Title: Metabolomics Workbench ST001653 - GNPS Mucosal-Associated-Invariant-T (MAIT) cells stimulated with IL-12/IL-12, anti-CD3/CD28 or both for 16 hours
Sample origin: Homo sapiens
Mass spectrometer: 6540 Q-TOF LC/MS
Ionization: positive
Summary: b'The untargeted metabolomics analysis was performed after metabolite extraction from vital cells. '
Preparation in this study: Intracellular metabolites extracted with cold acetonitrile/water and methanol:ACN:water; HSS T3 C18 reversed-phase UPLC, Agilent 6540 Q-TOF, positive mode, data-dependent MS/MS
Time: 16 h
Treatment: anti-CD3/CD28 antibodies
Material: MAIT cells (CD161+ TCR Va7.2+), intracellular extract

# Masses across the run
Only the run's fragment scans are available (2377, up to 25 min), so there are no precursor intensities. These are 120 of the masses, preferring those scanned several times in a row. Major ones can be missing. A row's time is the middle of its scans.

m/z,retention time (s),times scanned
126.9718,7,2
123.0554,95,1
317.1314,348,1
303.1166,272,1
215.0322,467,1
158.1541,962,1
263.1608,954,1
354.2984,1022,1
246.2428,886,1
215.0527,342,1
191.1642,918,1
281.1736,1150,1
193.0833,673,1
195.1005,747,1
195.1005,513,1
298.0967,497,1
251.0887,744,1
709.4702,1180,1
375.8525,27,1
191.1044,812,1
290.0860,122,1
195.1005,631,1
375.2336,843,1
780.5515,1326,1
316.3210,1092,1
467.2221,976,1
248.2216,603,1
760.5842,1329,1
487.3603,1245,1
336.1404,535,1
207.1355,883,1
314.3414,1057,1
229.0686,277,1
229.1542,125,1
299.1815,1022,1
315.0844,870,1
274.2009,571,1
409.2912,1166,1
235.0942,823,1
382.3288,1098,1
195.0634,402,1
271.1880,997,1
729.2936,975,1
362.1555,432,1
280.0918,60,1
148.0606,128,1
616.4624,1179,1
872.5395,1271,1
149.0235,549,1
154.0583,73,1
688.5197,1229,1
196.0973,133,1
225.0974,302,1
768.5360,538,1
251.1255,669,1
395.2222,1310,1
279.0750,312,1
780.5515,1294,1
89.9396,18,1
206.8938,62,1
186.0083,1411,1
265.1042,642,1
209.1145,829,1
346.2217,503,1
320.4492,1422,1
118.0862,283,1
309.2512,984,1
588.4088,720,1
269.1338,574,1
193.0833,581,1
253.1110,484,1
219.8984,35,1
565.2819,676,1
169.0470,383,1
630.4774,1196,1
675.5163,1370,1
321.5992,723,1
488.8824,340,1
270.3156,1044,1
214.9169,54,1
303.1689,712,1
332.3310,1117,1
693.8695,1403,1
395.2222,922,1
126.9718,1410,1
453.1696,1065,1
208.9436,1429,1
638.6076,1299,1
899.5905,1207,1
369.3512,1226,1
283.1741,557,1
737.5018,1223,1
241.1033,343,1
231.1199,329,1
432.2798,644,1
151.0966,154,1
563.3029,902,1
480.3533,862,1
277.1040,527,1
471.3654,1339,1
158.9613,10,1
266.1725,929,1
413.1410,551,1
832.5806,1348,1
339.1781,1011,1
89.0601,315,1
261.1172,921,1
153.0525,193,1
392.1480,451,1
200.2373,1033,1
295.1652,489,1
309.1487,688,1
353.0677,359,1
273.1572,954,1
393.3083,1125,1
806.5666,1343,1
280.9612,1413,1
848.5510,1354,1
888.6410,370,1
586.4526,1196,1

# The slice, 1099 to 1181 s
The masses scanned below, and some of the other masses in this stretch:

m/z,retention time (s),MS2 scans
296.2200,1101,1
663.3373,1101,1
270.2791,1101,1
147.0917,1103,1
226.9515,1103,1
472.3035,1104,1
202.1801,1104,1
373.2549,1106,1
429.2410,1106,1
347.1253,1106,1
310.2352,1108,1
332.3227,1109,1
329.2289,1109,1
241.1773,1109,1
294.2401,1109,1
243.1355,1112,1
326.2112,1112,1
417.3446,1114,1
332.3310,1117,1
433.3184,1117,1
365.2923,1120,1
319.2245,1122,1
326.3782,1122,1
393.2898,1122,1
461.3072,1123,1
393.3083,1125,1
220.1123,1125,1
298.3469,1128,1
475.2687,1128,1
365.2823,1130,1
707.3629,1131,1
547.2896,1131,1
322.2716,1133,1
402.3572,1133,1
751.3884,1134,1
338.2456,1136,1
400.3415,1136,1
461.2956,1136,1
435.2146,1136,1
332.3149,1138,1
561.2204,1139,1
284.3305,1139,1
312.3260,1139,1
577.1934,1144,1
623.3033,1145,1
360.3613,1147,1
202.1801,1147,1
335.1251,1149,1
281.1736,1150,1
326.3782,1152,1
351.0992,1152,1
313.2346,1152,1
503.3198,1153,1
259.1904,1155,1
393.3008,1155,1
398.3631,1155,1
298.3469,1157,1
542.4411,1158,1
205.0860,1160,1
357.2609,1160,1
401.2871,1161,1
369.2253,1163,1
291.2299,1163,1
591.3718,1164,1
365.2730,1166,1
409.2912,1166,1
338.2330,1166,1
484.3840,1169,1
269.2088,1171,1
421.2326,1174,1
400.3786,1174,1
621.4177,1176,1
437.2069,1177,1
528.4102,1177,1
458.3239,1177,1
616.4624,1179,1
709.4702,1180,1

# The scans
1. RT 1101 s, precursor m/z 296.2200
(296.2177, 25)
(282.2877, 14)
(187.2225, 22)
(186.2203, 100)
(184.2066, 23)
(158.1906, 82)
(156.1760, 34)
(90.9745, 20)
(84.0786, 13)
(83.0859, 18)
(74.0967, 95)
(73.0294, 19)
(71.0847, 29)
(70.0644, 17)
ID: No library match. No confident formula. Small ions: 158.1906 C10H24N+, 83.0859 C6H11+, 74.0967 C4H12N+, 71.0847 C5H11+, 70.0644 C4H8N+. Possible markers: 70.0644 (proline immonium).

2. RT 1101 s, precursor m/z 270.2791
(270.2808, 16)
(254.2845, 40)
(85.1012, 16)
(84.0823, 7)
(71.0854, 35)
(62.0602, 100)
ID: Likely formula C17H35NO ([M+H]+, ion C17H36NO+). Confidence 0.81.
Fragment ions:
  62.0602 C2H8NO+
  71.0854 C5H11+ (C12H25NO lost)
  85.1012 C6H13+ (C11H23NO lost)
  270.2808 precursor

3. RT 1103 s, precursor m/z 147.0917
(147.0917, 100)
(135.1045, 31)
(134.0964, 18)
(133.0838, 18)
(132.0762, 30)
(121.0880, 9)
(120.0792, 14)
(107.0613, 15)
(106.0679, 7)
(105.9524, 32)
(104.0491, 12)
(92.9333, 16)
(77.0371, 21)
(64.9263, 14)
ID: Best ion formula, uncertain: C9H11N2+. Some main peaks are unassigned, so the spectrum may be mixed.

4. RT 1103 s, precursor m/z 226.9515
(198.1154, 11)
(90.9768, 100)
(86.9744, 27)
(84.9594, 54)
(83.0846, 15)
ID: Reads as salt cluster ion. Confidence 0.80.

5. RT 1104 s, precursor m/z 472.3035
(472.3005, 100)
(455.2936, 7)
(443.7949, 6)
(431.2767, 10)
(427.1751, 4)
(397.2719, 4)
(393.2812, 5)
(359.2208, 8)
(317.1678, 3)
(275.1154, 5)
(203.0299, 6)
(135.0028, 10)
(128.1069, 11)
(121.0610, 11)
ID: Best ion formula, uncertain: C26H43NNaO5+.

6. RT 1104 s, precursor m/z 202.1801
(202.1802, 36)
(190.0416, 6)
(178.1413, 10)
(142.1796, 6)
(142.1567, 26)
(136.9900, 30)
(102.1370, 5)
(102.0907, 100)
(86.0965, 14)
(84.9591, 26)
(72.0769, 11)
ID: Likely formula C11H23NO2 ([M+H]+, ion C11H24NO2+). Confidence 0.79.
Fragment ions:
  86.0965 C5H12N+ (C6H12O2 lost)
  102.0907 C5H12NO+ (C6H12O lost)
  202.1802 precursor

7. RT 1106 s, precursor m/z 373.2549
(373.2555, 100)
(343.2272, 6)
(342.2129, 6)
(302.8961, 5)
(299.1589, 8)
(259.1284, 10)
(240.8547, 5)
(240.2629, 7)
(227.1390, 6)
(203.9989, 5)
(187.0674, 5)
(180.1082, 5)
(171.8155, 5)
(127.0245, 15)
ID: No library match. No confident formula. Losses from the precursor: CH5N to 342.2129.

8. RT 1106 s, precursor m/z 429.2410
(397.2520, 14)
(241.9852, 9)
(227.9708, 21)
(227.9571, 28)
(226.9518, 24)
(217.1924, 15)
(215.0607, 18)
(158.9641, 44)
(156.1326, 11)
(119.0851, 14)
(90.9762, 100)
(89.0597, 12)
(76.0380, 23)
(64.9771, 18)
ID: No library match. No confident formula. Small ions: 119.0851 C9H11+, 89.0597 C4H9O2+.

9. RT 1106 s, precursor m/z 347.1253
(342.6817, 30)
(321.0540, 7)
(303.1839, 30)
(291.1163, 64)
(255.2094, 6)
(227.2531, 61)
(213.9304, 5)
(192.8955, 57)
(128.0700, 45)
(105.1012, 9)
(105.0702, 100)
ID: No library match. No confident formula. Small ions: 105.1012 C4H13N2O+, 105.0702 C8H9+.

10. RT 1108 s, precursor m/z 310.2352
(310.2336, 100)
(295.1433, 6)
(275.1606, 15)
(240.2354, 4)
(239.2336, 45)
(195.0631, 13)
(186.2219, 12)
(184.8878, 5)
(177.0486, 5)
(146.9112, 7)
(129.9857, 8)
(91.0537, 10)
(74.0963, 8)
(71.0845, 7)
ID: Best ion formula, uncertain: C16H33NNaO3+. This ion alone may not settle the call.

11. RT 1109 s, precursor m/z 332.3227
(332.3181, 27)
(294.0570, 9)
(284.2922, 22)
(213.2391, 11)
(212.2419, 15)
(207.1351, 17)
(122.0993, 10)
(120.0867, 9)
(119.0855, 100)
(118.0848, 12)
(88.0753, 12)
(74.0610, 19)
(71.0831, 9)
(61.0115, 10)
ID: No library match. No confident formula. Small ions: 119.0855 C9H11+, 88.0753 C4H10NO+.

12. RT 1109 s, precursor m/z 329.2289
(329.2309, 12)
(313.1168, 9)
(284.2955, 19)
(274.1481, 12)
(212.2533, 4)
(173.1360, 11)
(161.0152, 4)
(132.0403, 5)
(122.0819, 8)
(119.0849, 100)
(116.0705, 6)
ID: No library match. No confident formula. Small ions: 122.0819 C4H12NO3+, 119.0849 C9H11+, 116.0705 C5H10NO2+.

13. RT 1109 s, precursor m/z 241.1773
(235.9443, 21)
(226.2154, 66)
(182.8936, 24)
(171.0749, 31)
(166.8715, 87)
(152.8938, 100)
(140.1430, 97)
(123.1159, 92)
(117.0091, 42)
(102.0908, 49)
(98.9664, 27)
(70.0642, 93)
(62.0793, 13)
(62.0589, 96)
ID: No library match. No confident formula. Small ions: 123.1159 C9H15+.

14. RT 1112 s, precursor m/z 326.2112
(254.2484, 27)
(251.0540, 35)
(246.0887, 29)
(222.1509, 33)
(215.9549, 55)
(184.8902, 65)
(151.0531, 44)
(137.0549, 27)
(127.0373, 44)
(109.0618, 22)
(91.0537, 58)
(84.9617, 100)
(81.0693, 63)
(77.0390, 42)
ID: Best ion formula, uncertain: C21H28NO2+. Some main peaks are unassigned, so the spectrum may be mixed.

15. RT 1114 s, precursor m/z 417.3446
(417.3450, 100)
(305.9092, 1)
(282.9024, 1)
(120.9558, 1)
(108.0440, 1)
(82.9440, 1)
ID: Ion formula C24H46N2NaO2+; adduct and structure open. This ion alone may not settle the call.

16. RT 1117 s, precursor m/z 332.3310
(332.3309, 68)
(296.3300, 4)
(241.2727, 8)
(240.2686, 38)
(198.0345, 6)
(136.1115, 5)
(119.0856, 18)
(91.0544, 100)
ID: [M]+ of C23H42N: Benzyl-dimethyl-tetradecylammonium, CCCCCCCCCCCCCC[N+](C)(C)Cc1ccccc1, or an isomer much like it. Confidence 0.95. Class: Benzene and substituted derivatives.
Fragment ions:
  91.0544 C7H7+
  119.0856 C9H11+
  136.1115 C9H14N+ (C14H28 lost)
  240.2686 C16H34N+ (C7H8 lost)
  332.3309 precursor

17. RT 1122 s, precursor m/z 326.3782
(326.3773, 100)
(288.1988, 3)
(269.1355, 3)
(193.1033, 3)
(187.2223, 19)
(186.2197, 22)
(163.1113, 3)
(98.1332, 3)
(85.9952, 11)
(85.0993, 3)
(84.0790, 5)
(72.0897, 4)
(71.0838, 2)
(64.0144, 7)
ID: Best ion formula, uncertain: C22H48N+.

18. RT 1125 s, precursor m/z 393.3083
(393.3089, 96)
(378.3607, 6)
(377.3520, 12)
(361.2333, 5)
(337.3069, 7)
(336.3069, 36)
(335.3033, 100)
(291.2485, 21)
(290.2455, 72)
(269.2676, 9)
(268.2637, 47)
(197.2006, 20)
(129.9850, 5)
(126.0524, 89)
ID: Likely Myristamidopropyl betaine, CCCCCCCCCCCCCC(=O)NCCC[N+](C)(C)CC(=O)[O-] or a close isomer (C21H42N2O3, [M+Na]+). Confidence 0.71.
Fragment ions:
  126.0524 C4H9NNaO2+
  197.2006 C12H25N2+ (C9H17NaO3 lost)
  268.2637 C17H34NO+ (C4H8NNaO2 lost)
  290.2455 C17H33NNaO+ (C4H9NO2 lost)
  335.3033 C19H40N2NaO+ (C2H2O2 lost)
  337.3069 C20H42NaO2+ (CN2O lost)
  393.3089 precursor

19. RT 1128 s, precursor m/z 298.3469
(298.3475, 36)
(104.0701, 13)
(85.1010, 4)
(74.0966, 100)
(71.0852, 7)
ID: Ion formula C20H44N+; adduct and structure open. Confidence 1.00.
Fragment ions:
  71.0852 C5H11+
  74.0966 C4H12N+
  85.1010 C6H13+
  298.3475 precursor

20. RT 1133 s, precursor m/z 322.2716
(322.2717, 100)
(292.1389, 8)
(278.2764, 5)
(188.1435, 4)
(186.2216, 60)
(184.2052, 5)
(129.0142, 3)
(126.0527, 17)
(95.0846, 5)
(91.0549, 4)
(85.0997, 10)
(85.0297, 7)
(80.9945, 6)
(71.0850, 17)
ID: Ion formula C18H37NNaO2+; adduct and structure open. This ion alone may not settle the call. Confidence 0.95.
Fragment ions:
  71.0850 C5H11+
  80.9945 C2H2NaO2+
  91.0549 C7H7+
  95.0846 C7H11+
  126.0527 C4H9NNaO2+ (C14H28 lost)
  184.2052 C12H26N+ (C6H11NaO2 lost)
  186.2216 C12H28N+ (C6H9NaO2 lost)
  322.2717 precursor

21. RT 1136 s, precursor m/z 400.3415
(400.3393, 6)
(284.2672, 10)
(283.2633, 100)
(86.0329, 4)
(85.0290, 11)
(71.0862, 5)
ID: Ion formula C23H46NO4+; adduct and structure open. Confidence 0.97.
Fragment ions:
  71.0862 C5H11+
  85.0290 C4H5O2+
  283.2633 C18H35O2+ (C5H11NO2 lost)
  400.3393 precursor

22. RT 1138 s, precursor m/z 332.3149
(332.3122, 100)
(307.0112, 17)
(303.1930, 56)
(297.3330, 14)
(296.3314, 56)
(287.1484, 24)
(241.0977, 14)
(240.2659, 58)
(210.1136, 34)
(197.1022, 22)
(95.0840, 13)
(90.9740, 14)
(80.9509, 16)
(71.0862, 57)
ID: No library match. No confident formula. Small ions: 71.0862 C5H11+.

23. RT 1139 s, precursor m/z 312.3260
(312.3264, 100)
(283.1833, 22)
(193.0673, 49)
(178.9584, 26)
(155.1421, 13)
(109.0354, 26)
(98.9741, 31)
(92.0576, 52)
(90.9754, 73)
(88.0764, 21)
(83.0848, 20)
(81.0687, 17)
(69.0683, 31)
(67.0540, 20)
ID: Best ion formula, uncertain: C20H42NO+. Some main peaks are unassigned, so the spectrum may be mixed.

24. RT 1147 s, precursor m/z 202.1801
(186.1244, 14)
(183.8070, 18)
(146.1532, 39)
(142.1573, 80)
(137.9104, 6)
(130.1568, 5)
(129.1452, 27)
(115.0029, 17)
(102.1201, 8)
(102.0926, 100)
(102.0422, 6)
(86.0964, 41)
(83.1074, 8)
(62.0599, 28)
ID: Likely formula C11H23NO2 ([M+H]+, ion C11H24NO2+).

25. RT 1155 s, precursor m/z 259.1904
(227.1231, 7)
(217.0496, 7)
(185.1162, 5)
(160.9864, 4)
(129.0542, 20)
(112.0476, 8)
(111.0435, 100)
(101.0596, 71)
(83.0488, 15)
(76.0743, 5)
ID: Likely formula C14H26O4 ([M+H]+, ion C14H27O4+). Confidence 0.98.
Structure candidates for C14H26O4 [M+H]+, most likely first:
  0.25 Diisobutyl adipate, CC(C)COC(=O)CCCCC(=O)OCC(C)C
  0.14 dibutyladipate, CCCCOC(=O)CCCCC(=O)OCCCC
  0.61 something else
Fragment ions:
  83.0488 C5H7O+ (C9H20O3 lost)
  101.0596 C5H9O2+ (C9H18O2 lost)
  111.0435 C6H7O2+
  129.0542 C6H9O3+ (C8H18O lost)
  185.1162 C10H17O3+ (C4H10O lost)

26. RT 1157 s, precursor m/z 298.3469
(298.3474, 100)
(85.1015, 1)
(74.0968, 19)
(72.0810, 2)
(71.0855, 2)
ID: Ion formula C20H44N+; adduct and structure open. Confidence 1.00.
Fragment ions:
  71.0855 C5H11+
  72.0810 C4H10N+
  74.0968 C4H12N+
  85.1015 C6H13+
  298.3474 precursor

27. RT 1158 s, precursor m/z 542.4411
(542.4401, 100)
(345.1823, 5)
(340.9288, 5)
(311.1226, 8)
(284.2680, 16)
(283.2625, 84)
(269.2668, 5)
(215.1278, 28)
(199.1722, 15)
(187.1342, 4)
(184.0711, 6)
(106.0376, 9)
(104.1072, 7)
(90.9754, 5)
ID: Best ion formula, uncertain: C31H60NO6+. Confidence 0.60.
Fragment ions:
  104.1072 C5H14NO+
  215.1278 C11H19O4+
  283.2625 C18H35O2+
  542.4401 precursor

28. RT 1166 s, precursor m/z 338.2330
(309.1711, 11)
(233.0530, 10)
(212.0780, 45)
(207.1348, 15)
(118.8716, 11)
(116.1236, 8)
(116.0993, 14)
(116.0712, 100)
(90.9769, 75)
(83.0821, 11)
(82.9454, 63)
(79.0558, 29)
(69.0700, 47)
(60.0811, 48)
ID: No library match. No confident formula. Small ions: 116.0712 C5H10NO2+, 69.0700 C5H9+, 60.0811 C3H10N+.

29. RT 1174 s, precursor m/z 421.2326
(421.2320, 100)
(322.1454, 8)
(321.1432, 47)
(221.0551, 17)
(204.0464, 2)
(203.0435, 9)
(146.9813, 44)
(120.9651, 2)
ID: Likely formula C18H39O7P ([M+Na]+, ion C18H39NaO7P+). Confidence 0.98. Class: Organic phosphoric acids and derivatives.
Structure candidates for C18H39O7P [M+Na]+, most likely first:
  0.17 Tri(butoxyethyl)phosphate, CCCCOCCOP(=O)(OCCOCCCC)OCCOCCCC
  0.83 something else
Fragment ions:
  146.9813 C2H5NaO4P+
  203.0435 C6H13NaO4P+
  221.0551 C6H15NaO5P+
  321.1432 C12H27NaO6P+ (C6H12O lost)
  421.2320 precursor

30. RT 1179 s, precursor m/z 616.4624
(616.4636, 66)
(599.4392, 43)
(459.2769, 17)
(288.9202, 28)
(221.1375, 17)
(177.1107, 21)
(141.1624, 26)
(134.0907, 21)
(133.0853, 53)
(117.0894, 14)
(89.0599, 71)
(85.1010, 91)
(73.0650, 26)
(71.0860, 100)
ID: Likely formula C30H62O11 ([M+NH4]+, ion C30H66NO11+). Confidence 0.91. Class: Organooxygen compounds.
Structure candidates for C30H62O11 [M+NH4]+, most likely first:
  0.44 CCCCCCCCCCOCCOCCOCCOCCOCCOCCOCCOCCOCCOCCO
  0.03 CCCCCCCCCCC(O)COCCOCCOCCOCCOCCOCCOCCOCCOCCO
  0.03 CCCCCCCCCCCCOOCCOCCOCCOCCOCCOCCOCCOCCOCCO
  0.50 something else
Fragment ions:
  71.0860 C5H11+
  73.0650 C4H9O+
  85.1010 C6H13+
  89.0599 C4H9O2+
  133.0853 C6H13O3+
  221.1375 C10H21O5+
  599.4392 C30H63O11+ (NH3 lost)
  616.4636 precursor

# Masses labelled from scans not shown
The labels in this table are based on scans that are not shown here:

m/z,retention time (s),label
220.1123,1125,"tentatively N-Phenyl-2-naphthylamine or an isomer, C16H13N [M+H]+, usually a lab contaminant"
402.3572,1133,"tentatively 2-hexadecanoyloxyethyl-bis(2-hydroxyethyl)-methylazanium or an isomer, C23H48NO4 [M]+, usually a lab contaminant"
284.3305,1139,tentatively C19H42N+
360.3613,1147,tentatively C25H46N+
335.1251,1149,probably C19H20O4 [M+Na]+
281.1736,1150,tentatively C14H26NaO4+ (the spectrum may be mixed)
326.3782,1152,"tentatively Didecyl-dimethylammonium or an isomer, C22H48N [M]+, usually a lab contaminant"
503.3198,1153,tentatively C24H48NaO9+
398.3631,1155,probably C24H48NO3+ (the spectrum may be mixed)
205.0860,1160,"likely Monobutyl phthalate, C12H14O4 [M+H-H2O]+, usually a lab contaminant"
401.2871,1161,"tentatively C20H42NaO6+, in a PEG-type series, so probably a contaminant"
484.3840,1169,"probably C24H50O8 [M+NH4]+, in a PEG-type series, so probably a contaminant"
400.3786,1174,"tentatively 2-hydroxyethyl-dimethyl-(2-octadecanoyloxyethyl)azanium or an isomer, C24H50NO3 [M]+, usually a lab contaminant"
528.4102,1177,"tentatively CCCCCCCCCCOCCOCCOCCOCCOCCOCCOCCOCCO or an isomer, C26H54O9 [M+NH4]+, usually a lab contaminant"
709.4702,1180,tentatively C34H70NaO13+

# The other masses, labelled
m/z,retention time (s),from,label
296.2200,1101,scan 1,unassigned
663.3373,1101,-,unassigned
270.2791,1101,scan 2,probably C17H35NO [M+H]+
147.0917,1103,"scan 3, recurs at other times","tentatively C9H11N2+ (the spectrum may be mixed) (perhaps background, or a peak's tail)"
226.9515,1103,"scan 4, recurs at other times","probably a salt cluster ion (perhaps background, or a peak's tail)"
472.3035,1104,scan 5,tentatively C26H43NNaO5+
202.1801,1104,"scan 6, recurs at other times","probably C11H23NO2 [M+H]+ (perhaps background, or a peak's tail)"
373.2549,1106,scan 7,unassigned
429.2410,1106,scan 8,unassigned
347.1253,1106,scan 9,unassigned
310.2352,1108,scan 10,tentatively C16H33NNaO3+
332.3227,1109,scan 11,unassigned
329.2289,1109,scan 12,unassigned
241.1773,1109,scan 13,unassigned
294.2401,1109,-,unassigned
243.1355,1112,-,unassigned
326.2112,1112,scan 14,tentatively C21H28NO2+ (the spectrum may be mixed)
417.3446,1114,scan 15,probably C24H46N2NaO2+
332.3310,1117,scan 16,"Benzyl-dimethyl-tetradecylammonium or an isomer, C23H42N [M]+, usually a lab contaminant"
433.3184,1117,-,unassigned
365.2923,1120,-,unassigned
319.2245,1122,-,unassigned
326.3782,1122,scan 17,tentatively C22H48N+
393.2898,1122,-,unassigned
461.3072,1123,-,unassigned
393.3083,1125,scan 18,"likely Myristamidopropyl betaine or an isomer, C21H42N2O3 [M+Na]+, usually a lab contaminant"
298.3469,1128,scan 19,C20H44N+
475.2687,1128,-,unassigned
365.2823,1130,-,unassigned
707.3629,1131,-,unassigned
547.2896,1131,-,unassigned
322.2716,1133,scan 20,probably C18H37NNaO2+
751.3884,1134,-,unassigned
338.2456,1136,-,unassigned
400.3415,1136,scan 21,C23H46NO4+
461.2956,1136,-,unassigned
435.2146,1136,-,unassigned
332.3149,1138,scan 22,unassigned
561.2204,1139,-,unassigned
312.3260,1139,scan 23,tentatively C20H42NO+ (the spectrum may be mixed)
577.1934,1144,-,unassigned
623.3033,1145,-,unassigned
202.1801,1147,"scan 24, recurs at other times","probably C11H23NO2 [M+H]+ (perhaps background, or a peak's tail)"
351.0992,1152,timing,probably [M+K]+ of the molecule that gives 335.1251 (C19H20O4)
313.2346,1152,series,"probably a PEG-type polymer or detergent, in a series 44.026 Da apart in neutral mass"
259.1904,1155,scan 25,probably C14H26O4 [M+H]+
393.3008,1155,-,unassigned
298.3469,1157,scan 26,C20H44N+
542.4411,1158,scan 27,tentatively C31H60NO6+
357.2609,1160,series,"probably a PEG-type polymer or detergent, in a series 44.026 Da apart in neutral mass"
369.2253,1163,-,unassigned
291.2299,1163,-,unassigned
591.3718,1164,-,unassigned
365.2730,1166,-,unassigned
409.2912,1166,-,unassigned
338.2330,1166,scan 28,unassigned
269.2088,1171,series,"probably a PEG-type polymer or detergent, in a series 44.026 Da apart in neutral mass"
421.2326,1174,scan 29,probably C18H39O7P [M+Na]+
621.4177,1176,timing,"probably [M+Na]+ of the molecule that gives 616.4624 (C30H62O11), in a PEG-type series, so probably a contaminant"
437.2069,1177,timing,probably [M+K]+ of the molecule that gives 421.2326 (C18H39O7P)
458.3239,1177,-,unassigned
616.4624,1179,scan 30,"probably C30H62O11 [M+NH4]+, in a PEG-type series, so probably a contaminant"

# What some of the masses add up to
- At 1149 s, 2 masses probably come from one molecule, C19H20O4: 335.1251 [M+Na]+ and 351.0992 [M+K]+.
- At 1174 s, 2 masses probably come from one molecule, C18H39O7P: 421.2326 [M+Na]+ and 437.2069 [M+K]+.
- At 1179 s, 2 masses probably come from one molecule, C30H62O11, in a PEG-type series, so probably a contaminant: 616.4624 [M+NH4]+ and 621.4177 [M+Na]+.